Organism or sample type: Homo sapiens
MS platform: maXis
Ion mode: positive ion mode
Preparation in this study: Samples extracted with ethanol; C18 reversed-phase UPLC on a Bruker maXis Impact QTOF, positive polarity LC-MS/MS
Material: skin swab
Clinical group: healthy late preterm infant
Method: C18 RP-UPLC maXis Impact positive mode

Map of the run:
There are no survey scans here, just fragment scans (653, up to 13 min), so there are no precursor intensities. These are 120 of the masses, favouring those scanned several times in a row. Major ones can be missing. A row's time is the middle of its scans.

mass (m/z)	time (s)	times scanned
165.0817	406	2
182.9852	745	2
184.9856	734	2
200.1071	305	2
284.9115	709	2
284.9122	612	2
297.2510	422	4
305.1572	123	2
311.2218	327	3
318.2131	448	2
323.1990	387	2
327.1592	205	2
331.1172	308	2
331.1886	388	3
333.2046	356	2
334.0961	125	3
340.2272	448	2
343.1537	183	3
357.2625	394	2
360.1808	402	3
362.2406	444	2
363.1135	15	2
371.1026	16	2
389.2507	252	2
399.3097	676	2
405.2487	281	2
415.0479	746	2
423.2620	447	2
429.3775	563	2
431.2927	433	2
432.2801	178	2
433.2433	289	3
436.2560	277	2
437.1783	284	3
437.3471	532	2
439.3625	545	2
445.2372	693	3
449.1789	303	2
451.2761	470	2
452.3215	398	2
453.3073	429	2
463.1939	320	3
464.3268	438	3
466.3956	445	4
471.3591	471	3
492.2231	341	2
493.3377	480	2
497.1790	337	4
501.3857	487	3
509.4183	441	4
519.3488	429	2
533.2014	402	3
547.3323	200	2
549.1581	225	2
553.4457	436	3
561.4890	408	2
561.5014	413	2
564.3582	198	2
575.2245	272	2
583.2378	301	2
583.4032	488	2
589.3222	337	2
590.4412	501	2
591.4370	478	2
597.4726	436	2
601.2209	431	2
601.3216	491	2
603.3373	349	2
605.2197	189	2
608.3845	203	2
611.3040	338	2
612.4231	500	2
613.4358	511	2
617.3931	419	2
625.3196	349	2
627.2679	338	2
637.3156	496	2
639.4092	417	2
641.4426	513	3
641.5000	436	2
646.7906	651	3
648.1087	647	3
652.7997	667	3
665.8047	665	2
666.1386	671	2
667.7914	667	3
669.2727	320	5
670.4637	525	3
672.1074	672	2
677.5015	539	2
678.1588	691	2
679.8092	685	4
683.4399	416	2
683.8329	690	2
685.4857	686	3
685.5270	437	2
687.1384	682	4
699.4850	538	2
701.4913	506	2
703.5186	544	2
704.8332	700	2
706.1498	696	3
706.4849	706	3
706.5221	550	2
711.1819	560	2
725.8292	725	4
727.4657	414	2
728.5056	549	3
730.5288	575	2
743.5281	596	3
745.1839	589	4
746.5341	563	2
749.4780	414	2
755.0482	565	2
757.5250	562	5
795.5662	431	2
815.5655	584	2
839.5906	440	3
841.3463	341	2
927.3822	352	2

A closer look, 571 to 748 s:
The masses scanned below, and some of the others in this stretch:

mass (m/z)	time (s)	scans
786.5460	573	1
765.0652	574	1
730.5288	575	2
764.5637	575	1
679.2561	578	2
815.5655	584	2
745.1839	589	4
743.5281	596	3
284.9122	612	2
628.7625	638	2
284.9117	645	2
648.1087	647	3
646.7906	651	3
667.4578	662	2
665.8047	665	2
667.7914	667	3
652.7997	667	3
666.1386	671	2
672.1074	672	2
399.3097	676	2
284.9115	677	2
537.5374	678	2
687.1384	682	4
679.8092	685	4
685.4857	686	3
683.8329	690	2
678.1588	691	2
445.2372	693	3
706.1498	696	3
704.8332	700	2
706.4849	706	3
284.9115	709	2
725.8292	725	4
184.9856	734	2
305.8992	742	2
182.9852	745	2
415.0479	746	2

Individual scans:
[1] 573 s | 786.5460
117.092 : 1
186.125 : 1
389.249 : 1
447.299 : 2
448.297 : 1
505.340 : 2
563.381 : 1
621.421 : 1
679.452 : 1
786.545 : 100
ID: Tentatively the lipid PC O-36:6 (C44H78NO7P, [M+Na]+). This ion alone may not settle the call. (p = 0.68).
Peak formulas, by exact mass: 786.545: C44H78NNaO7P+ (precursor); 186.125: C11H17NNa+; 117.092: C6H13O2+

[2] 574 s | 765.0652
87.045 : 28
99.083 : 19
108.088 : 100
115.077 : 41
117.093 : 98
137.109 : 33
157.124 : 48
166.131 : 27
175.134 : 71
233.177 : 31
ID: By mass alone: 157.124 C9H17O2+, 137.109 C8H13N2+, 87.045 C4H7O2+.

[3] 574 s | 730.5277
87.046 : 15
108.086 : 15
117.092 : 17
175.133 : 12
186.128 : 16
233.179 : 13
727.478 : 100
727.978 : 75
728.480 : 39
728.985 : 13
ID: By mass alone: 87.046 C4H7O2+.

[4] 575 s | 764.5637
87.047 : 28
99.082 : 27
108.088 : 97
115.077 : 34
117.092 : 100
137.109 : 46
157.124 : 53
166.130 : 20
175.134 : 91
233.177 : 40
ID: Elutes with scan 1, and together they fit one molecule, C44H78NO7P, as [M+Na]+ there and [M+H]+ here. The ion is then C44H79NO7P+.
Peak formulas, by exact mass: 233.177: C12H25O4+; 175.134: C9H19O3+; 157.124: C9H17O2+; 117.092: C6H13O2+; 115.077: C6H11O2+; 99.082: C6H11O+

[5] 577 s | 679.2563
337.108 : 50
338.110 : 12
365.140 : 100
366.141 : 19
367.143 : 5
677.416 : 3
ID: Ranked ion formulas (unconfirmed): C33H43O15+ 0.15.

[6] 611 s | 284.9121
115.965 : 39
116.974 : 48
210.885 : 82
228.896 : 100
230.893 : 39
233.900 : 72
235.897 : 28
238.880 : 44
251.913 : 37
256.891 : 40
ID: Reads as inorganic or metal-containing ion. (p = 0.80)

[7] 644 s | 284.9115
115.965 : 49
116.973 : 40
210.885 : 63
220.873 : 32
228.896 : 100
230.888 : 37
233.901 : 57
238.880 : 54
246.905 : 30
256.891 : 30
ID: Reads as inorganic or metal-containing ion. (p = 0.80)

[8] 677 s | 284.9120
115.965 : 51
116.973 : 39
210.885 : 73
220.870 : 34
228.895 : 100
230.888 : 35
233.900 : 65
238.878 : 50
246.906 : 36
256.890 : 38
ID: Reads as inorganic or metal-containing ion. (p = 0.80)

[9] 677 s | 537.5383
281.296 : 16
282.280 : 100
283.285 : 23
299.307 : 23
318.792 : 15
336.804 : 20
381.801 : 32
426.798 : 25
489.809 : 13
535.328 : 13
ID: [M+H]+ of C34H68N2O2; a weak lead is N-[2-(hexadecanoylamino)ethyl]hexadecanamide, CCCCCCCCCCCCCCCC(=O)NCCNC(=O)CCCCCCCCCCCCCCC or something close to it.

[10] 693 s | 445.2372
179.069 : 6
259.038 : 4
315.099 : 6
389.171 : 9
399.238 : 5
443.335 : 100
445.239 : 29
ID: Ion formula probably C20H39NaO7P+. A better scan would help confirm this. Much of the strong signal is not assigned to this ion.

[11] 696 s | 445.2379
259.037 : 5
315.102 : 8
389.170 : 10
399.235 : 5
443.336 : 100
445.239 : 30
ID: Ion formula probably C20H39NaO7P+. A better scan would help confirm this. Much of the strong signal is not assigned to this ion.

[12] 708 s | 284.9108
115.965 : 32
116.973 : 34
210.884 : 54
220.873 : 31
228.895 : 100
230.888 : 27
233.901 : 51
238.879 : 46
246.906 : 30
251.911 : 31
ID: Reads as inorganic or metal-containing ion. (p = 0.80)

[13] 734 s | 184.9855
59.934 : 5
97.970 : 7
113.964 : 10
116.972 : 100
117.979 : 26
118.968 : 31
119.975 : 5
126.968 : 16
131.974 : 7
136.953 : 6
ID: Reads as inorganic or metal-containing ion. (p = 0.80)

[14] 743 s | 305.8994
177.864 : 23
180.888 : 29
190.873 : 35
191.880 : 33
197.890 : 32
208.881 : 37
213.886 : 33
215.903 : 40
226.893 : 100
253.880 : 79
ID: Reads as inorganic or metal-containing ion. (p = 0.80)

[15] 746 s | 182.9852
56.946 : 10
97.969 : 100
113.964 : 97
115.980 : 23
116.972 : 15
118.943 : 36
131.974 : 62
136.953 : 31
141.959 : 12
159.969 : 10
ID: Reads as inorganic or metal-containing ion. (p = 0.80)

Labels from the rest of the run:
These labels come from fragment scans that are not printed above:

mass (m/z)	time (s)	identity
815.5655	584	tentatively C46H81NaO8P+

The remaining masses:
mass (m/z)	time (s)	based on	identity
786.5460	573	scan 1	tentatively PC O-36:6, C44H78NO7P [M+Na]+
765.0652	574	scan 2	not assigned
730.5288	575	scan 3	not assigned
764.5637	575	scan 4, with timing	probably [M+H]+ of the molecule that gives 786.5460 (tentatively PC O-36:6)
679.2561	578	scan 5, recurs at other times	not assigned (perhaps background, or a peak's tail)
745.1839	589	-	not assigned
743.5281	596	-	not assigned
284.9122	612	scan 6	probably an inorganic or metal-containing ion
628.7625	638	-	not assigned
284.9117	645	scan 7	probably an inorganic or metal-containing ion
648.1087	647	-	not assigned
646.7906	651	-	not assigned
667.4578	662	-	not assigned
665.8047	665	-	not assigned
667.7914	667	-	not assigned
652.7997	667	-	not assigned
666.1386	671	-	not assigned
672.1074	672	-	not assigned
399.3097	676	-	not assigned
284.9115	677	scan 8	probably an inorganic or metal-containing ion
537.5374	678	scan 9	tentatively N-[2-(hexadecanoylamino)ethyl]hexadecanamide or an isomer, C34H68N2O2 [M+H]+, usually a lab contaminant
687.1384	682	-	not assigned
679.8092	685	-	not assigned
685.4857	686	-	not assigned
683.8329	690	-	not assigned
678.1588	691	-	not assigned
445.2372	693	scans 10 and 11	tentatively C20H39NaO7P+ (the spectrum may be mixed)
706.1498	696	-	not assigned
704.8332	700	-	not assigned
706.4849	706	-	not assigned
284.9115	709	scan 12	probably an inorganic or metal-containing ion
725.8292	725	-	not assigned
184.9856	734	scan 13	probably an inorganic or metal-containing ion
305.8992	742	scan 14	probably an inorganic or metal-containing ion
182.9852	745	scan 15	probably an inorganic or metal-containing ion
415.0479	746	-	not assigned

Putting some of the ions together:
- At 573 s, 2 masses probably come from one molecule, tentatively PC O-36:6 (C44H78NO7P): 786.5460 [M+Na]+ and 764.5637 [M+H]+.